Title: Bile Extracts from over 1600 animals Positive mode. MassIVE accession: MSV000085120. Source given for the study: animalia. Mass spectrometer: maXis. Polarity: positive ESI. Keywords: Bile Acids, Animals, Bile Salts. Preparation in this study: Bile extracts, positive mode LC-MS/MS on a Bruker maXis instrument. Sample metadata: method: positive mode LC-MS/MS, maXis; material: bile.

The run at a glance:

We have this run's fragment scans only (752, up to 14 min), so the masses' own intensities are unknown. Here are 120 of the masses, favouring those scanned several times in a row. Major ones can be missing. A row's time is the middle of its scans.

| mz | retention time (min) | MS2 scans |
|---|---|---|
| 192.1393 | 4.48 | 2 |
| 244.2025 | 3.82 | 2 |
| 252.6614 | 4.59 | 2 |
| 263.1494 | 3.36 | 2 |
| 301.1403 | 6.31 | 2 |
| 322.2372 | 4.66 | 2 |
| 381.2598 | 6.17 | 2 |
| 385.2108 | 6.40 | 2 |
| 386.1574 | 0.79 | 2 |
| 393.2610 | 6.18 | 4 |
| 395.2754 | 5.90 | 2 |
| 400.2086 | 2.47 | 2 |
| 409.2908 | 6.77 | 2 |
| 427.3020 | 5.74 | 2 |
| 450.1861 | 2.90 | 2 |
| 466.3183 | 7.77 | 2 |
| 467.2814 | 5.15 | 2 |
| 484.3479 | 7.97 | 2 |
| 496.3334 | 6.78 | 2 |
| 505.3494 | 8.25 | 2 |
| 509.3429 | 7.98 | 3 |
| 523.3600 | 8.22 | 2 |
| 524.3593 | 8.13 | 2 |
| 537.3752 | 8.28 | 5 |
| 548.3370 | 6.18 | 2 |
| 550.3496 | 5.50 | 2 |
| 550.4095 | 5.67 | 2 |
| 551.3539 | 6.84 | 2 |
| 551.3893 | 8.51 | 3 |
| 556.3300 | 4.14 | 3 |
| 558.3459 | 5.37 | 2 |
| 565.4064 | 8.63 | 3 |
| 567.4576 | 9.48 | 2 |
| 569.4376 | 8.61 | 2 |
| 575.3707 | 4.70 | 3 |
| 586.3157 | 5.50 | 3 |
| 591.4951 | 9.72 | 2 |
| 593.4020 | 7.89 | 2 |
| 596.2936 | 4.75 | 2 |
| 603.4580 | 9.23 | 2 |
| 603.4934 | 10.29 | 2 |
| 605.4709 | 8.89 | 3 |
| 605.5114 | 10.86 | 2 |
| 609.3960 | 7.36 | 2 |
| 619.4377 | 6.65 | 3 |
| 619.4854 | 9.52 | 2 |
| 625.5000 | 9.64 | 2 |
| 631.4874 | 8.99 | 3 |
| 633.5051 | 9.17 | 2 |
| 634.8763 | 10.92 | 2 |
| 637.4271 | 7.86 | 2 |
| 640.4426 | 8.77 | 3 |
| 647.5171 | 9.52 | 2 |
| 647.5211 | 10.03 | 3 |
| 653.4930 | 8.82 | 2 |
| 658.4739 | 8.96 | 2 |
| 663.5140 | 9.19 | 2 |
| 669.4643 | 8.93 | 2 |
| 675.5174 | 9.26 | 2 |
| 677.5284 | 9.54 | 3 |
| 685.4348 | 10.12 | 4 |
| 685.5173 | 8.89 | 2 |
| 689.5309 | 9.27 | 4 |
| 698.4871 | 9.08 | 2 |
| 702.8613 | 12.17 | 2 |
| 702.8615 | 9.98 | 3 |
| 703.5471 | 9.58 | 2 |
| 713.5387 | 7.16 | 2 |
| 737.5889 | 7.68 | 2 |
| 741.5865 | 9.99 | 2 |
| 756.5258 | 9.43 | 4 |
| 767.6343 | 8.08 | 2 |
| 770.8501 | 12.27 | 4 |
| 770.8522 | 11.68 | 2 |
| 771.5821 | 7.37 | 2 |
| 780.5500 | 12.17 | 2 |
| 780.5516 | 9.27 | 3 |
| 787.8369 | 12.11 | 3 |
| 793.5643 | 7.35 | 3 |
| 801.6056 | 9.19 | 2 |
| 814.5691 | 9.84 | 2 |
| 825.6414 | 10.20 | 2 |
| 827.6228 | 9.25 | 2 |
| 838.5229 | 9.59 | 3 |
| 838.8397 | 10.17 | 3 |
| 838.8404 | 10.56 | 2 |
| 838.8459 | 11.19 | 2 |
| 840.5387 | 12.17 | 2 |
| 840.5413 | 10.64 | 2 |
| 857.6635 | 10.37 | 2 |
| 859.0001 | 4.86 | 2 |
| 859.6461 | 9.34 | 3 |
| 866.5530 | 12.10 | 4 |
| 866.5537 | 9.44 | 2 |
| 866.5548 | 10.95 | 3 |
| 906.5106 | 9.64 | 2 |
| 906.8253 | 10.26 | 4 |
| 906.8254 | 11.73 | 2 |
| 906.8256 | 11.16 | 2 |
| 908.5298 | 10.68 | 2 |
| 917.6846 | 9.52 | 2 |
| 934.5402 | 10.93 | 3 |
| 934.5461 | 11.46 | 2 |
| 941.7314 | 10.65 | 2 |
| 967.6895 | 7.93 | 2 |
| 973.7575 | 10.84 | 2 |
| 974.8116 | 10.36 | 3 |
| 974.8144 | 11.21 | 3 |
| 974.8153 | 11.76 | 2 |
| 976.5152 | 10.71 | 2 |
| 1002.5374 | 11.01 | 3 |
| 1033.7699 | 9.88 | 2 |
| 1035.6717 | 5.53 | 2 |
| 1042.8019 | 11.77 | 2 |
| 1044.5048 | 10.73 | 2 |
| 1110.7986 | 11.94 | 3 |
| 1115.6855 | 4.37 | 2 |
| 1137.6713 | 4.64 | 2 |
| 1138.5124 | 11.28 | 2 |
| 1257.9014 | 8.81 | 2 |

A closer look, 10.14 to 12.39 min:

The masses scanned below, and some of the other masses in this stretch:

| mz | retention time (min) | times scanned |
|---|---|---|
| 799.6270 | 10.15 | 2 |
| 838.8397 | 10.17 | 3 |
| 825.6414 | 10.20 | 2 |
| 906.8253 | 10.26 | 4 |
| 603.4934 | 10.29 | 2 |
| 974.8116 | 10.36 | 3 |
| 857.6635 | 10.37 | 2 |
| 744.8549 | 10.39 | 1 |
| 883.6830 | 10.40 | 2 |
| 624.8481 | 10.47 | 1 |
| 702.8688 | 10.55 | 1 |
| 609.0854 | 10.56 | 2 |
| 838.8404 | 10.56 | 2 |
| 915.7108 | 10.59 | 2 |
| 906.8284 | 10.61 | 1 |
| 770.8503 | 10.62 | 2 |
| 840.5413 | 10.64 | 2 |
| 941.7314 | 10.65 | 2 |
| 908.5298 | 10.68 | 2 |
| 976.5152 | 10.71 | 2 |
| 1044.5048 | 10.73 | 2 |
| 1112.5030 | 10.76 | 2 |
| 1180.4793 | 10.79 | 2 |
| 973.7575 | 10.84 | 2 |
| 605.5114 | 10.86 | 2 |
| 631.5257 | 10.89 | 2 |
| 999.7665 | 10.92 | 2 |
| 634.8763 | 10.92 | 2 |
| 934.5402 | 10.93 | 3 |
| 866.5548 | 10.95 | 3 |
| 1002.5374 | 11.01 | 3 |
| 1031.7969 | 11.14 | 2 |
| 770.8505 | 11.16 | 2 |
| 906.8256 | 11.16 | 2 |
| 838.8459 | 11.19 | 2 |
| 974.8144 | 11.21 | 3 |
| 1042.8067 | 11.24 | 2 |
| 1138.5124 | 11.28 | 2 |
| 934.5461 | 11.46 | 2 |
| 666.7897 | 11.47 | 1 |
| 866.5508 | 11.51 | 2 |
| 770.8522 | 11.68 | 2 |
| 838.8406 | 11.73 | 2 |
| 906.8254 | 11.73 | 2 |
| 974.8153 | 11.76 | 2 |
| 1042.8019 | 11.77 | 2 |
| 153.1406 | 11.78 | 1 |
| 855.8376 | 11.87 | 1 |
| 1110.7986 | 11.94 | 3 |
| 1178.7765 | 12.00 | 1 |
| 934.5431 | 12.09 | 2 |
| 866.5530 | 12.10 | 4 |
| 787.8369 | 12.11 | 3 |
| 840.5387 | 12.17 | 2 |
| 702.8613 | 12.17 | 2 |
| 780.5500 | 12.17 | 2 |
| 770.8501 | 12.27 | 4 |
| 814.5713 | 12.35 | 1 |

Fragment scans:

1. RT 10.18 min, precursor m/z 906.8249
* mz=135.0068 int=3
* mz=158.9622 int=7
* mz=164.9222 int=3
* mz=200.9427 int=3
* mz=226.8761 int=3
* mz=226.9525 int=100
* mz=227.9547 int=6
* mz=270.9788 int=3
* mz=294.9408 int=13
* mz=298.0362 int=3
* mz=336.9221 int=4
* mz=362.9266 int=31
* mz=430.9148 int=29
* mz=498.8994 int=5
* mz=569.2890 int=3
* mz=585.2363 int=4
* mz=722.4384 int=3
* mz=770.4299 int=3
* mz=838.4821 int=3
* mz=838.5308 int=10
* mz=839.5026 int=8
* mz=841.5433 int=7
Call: Likely salt cluster ion. Confidence 0.90.

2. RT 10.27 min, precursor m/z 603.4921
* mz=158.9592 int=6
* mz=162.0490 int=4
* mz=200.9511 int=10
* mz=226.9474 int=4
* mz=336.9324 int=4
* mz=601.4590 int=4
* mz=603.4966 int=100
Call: Tentative composition C36H68NaO5+. This ion alone may not settle the call.

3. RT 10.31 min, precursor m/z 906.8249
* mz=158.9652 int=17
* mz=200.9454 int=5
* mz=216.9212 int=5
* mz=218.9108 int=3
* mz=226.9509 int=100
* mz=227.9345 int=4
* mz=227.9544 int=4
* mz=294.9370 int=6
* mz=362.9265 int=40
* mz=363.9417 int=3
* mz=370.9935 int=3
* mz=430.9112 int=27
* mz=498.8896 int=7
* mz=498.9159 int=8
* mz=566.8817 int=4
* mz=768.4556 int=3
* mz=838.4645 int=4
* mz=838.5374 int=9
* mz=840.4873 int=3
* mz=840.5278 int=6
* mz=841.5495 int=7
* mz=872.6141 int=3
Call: Likely salt cluster ion. Confidence 0.90.

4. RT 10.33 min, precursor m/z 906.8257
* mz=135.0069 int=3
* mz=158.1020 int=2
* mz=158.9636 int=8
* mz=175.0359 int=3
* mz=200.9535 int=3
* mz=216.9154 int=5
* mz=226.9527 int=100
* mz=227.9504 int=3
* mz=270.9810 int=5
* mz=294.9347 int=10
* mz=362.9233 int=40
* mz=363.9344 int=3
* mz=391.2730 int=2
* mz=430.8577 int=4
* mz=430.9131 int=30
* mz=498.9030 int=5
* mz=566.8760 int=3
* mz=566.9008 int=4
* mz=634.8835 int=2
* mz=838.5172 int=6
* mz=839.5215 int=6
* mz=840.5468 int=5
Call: Likely salt cluster ion. Confidence 0.90.

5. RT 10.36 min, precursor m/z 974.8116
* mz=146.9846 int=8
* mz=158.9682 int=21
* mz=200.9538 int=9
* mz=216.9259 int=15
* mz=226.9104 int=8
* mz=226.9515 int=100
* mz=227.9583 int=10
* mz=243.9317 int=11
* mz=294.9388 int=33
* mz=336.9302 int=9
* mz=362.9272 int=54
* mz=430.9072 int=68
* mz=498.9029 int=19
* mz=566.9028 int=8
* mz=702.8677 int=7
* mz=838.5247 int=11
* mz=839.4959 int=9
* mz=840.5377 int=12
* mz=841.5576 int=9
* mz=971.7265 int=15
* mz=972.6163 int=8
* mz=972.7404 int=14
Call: Tentative composition C63H108NO6+. A better scan would help confirm this. Some main peaks are unassigned, so the spectrum may be mixed.

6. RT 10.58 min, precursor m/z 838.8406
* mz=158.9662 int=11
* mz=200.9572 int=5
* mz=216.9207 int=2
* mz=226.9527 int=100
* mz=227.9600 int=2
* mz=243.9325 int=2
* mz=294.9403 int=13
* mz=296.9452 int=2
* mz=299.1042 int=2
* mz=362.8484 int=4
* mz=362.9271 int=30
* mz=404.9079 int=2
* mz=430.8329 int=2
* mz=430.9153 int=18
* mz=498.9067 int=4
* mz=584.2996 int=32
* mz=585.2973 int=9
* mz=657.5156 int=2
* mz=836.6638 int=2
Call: Likely salt cluster ion. Confidence 0.89.

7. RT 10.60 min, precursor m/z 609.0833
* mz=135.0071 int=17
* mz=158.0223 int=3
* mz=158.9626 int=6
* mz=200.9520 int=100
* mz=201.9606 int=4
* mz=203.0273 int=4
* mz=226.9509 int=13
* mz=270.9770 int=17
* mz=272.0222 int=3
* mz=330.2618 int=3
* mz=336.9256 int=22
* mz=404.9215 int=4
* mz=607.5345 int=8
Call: Likely inorganic or metal-containing ion. Confidence 0.80.

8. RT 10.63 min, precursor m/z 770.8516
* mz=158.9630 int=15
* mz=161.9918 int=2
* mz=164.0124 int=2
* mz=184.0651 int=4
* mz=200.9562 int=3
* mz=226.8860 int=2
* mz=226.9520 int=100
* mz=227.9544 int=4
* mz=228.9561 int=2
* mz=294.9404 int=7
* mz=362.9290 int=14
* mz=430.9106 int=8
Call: Likely salt cluster ion. Confidence 0.90.

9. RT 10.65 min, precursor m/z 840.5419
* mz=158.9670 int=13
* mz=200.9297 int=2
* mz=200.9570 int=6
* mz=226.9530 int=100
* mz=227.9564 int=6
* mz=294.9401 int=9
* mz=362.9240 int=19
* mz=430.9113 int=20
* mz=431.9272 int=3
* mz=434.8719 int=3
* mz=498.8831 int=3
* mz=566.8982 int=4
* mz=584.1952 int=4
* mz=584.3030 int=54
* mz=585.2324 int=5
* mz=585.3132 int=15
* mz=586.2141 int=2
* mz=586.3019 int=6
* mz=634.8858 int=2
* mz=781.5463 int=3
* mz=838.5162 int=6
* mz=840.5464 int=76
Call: Tentative composition C47H80NNaO8P+. This ion alone may not settle the call. Some main peaks are unassigned, so the spectrum may be mixed.

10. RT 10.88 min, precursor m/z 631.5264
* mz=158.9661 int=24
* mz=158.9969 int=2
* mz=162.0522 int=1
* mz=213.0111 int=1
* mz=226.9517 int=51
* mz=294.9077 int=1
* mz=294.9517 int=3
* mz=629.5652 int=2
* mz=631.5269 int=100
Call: Likely inorganic or metal-containing ion. Confidence 0.80.

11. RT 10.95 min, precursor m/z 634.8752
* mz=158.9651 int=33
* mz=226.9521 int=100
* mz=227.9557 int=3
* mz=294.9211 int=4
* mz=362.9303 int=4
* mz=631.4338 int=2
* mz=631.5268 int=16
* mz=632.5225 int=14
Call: Likely salt cluster ion. Confidence 0.80.

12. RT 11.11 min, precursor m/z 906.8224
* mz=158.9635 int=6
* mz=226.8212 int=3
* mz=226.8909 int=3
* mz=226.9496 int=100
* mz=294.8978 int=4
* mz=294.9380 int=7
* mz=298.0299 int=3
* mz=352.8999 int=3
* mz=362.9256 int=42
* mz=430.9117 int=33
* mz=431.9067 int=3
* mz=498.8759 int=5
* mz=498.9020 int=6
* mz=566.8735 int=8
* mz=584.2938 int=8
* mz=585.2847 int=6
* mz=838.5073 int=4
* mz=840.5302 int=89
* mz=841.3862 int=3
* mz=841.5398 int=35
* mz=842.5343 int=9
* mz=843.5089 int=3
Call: Likely salt cluster ion. A better scan would help confirm this. Confidence 0.88.

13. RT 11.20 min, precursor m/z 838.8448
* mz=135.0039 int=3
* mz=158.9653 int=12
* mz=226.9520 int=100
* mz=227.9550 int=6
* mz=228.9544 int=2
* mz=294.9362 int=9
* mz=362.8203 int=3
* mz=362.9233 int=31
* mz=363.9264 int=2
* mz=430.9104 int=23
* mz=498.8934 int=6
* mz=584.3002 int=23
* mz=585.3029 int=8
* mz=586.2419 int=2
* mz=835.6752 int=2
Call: Probably not a sample metabolite as such: salt cluster ion, C12H8O20F6Na11+. Confidence 0.89.

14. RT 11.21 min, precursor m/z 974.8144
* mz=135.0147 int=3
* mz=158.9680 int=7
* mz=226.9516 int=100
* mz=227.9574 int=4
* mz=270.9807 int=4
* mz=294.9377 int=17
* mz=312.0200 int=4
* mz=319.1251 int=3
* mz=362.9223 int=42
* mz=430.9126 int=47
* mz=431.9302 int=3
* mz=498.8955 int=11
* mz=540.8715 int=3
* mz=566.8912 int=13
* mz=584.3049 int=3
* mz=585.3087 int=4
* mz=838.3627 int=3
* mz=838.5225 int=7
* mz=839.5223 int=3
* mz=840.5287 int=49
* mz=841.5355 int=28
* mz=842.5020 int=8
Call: Tentative composition C63H108NO6+. A better scan would help confirm this. Some main peaks are unassigned, so the spectrum may be mixed.

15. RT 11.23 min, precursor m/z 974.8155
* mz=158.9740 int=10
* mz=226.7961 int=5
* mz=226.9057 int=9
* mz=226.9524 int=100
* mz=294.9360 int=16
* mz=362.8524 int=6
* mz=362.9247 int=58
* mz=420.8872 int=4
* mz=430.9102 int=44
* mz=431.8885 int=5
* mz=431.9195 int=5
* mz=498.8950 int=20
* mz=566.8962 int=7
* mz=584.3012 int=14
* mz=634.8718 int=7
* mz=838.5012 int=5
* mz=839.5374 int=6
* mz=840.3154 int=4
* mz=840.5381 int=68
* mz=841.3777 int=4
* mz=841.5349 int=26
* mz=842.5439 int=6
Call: Tentative composition C63H108NO6+. A better scan would help confirm this. Some main peaks are unassigned, so the spectrum may be mixed.

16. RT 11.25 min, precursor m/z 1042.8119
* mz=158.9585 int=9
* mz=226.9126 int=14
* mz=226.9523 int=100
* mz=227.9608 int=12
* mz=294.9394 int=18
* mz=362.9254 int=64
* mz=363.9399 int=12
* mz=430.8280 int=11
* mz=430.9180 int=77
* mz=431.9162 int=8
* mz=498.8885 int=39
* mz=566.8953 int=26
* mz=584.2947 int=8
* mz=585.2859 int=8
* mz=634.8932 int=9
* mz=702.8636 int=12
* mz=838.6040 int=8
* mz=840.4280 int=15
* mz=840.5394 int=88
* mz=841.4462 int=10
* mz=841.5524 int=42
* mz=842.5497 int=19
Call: Tentative composition C64H109NNaO8+. This ion alone may not settle the call. Some main peaks are unassigned, so the spectrum may be mixed.

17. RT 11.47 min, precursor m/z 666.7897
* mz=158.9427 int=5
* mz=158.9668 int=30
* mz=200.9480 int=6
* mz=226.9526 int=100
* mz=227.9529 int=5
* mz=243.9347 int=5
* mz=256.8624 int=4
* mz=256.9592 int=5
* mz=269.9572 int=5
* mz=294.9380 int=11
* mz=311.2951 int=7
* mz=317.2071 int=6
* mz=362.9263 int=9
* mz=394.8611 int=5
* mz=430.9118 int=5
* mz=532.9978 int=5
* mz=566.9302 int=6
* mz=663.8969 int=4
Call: Likely inorganic or metal-containing ion. Confidence 0.80.

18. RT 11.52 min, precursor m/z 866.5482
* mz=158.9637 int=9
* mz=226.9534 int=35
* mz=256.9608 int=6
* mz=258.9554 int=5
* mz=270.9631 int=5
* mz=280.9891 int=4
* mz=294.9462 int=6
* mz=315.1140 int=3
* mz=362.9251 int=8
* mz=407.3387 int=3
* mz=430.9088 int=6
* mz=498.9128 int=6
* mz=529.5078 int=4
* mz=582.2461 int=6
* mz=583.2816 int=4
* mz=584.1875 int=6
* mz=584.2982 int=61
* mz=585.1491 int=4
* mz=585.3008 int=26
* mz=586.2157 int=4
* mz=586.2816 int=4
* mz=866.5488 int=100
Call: Tentative composition C45H82NNaO11P+. This ion alone may not settle the call. Confidence 0.56.
Peak formulas, by exact mass: m/z 866.5488 precursor; m/z 586.2816 C28H45NO10P+; m/z 582.2461 C26H42NNaO10P+

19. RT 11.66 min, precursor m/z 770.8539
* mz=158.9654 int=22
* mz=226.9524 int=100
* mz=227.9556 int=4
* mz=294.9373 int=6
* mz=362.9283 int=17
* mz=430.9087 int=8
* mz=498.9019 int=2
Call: Likely salt cluster ion. A better scan would help confirm this. Confidence 0.88.

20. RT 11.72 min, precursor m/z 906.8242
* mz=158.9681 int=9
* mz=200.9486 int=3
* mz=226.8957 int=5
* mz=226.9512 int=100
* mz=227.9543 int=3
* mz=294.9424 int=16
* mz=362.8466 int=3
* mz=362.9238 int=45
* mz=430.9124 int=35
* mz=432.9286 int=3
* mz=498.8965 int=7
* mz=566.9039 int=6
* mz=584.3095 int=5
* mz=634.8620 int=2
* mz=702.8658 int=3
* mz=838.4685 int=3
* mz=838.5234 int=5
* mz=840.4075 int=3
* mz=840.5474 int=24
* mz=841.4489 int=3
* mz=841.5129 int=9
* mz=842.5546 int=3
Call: Likely salt cluster ion. Confidence 0.90.

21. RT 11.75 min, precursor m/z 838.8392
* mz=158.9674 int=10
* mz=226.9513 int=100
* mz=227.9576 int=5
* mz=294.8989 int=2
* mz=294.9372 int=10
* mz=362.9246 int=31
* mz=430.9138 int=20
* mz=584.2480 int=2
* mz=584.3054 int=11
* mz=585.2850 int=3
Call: Likely salt cluster ion. Confidence 0.89.

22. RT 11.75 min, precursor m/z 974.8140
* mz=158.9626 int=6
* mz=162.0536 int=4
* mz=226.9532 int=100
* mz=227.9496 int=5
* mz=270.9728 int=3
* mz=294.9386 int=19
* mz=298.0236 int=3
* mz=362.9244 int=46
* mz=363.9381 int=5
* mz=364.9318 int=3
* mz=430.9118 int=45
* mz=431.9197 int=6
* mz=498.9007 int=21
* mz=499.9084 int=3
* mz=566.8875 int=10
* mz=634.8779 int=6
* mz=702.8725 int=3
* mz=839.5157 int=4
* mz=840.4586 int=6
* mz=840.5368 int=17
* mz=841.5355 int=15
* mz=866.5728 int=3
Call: Likely salt cluster ion. Confidence 0.65.

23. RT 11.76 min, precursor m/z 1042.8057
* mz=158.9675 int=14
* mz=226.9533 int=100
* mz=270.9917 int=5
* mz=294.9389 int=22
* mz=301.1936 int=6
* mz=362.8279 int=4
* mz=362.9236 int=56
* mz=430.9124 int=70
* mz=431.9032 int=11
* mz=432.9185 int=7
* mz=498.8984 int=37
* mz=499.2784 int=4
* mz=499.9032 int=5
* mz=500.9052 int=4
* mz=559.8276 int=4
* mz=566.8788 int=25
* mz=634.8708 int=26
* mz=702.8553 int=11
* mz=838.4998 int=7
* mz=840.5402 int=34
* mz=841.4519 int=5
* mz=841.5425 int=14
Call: Likely salt cluster ion. Confidence 0.95.

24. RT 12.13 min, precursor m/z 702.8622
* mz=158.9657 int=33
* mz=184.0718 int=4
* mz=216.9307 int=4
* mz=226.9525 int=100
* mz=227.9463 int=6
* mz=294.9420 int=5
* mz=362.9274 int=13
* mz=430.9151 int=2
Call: Likely salt cluster ion. A better scan would help confirm this. Confidence 0.79.

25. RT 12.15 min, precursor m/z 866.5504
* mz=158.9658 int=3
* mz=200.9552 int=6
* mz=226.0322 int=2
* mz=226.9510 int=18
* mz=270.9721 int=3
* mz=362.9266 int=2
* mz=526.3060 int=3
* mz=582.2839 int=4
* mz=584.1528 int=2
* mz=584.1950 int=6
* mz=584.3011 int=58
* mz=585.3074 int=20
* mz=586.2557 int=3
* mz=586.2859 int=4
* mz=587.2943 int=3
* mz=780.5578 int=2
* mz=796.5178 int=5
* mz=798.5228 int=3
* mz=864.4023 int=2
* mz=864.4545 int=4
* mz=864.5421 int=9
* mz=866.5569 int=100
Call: Tentative composition C45H82NNaO11P+. This ion alone may not settle the call.

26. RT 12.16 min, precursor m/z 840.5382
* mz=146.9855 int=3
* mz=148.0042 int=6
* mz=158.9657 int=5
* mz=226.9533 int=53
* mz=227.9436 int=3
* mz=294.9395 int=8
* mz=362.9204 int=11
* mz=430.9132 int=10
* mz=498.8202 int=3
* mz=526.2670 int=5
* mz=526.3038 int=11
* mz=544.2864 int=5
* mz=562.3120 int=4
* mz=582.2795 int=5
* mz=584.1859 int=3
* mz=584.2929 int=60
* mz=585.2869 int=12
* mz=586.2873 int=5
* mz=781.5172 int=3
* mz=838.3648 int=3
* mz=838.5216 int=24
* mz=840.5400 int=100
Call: Tentative composition C45H79NO11P+. This ion alone may not settle the call.

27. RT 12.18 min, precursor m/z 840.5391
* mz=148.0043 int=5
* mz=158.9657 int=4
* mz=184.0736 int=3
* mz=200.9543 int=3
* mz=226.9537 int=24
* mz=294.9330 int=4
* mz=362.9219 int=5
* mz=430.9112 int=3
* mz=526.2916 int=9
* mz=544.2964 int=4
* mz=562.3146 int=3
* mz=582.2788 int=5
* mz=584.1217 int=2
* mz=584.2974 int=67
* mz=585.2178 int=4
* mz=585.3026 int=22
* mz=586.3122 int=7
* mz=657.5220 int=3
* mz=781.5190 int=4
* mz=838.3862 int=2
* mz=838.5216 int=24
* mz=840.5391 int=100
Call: Tentative composition C45H79NO11P+. This ion alone may not settle the call. Confidence 0.62.
Peak formulas, by exact mass: m/z 840.5391 precursor; m/z 657.5220 C38H74O6P+; m/z 586.3122 C29H49NO9P+; m/z 584.2974 C29H47NO9P+; m/z 582.2788 C29H45NO9P+; m/z 562.3146 C27H49NO9P+; m/z 526.2916 C27H45NO7P+

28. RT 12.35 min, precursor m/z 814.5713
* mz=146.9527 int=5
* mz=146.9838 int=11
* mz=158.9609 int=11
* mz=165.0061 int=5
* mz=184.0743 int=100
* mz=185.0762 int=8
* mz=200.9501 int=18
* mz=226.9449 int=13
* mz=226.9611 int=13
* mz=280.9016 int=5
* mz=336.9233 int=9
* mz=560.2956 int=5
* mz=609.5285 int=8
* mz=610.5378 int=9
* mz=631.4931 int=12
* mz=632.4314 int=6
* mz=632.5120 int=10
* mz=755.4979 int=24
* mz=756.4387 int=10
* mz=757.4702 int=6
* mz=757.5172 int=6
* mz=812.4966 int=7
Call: Tentative composition C48H81NO7P+. This ion alone may not settle the call. Confidence 0.51.
Peak formulas, by exact mass: m/z 757.5172 C45H74O7P+ (loss of C3H7N); m/z 755.4979 C45H72O7P+ (loss of C3H9N); m/z 609.5285 C41H69O3+; m/z 146.9838 C4H4O4P+

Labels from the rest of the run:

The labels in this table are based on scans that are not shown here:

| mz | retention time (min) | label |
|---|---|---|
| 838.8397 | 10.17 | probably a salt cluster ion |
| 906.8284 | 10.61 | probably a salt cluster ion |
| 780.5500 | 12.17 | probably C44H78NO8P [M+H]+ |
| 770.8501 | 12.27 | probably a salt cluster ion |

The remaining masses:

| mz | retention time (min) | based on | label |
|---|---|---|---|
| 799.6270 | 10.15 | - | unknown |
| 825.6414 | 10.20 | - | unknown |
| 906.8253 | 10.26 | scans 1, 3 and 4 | probably a salt cluster ion |
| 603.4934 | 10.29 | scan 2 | tentatively C36H68NaO5+ |
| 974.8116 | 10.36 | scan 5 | tentatively C63H108NO6+ (the spectrum may be mixed) |
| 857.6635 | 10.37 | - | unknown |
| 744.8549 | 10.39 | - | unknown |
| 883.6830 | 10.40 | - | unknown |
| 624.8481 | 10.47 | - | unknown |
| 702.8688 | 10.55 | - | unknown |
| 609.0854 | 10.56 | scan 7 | probably an inorganic or metal-containing ion |
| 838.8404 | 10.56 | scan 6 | probably a salt cluster ion |
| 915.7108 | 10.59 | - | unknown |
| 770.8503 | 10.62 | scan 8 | probably a salt cluster ion |
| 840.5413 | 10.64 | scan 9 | tentatively C47H80NNaO8P+ (the spectrum may be mixed) |
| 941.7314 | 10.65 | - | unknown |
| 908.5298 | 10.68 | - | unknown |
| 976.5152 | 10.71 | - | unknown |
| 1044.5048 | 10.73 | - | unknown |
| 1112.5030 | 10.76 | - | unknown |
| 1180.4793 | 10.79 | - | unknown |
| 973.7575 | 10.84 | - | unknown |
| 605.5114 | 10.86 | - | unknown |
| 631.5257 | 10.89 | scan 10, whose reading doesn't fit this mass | unknown |
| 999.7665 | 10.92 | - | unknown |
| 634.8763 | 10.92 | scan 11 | probably a salt cluster ion |
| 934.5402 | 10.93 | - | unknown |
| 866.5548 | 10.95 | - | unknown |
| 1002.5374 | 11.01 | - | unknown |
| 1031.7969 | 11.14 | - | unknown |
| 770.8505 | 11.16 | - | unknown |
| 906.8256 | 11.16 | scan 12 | probably a salt cluster ion |
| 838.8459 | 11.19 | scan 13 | probably a salt cluster ion |
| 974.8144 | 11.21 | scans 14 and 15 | tentatively C63H108NO6+ (the spectrum may be mixed) |
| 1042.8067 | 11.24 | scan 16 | tentatively C64H109NNaO8+ (the spectrum may be mixed) |
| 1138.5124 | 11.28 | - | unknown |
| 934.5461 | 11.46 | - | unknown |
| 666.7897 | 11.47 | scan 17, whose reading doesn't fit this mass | unknown |
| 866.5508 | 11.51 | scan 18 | tentatively C45H82NNaO11P+ |
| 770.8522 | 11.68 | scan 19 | probably a salt cluster ion |
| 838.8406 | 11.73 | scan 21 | probably a salt cluster ion |
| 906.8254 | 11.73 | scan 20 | probably a salt cluster ion |
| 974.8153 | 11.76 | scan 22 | probably a salt cluster ion |
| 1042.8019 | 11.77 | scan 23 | probably a salt cluster ion |
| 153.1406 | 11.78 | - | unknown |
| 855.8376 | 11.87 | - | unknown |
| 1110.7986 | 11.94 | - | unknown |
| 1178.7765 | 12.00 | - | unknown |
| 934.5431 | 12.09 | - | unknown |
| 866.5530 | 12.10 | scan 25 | tentatively C45H82NNaO11P+ |
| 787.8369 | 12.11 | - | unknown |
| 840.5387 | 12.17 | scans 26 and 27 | tentatively C45H79NO11P+ |
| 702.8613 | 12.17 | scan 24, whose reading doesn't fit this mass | unknown |
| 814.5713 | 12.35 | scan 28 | tentatively C48H81NO7P+ |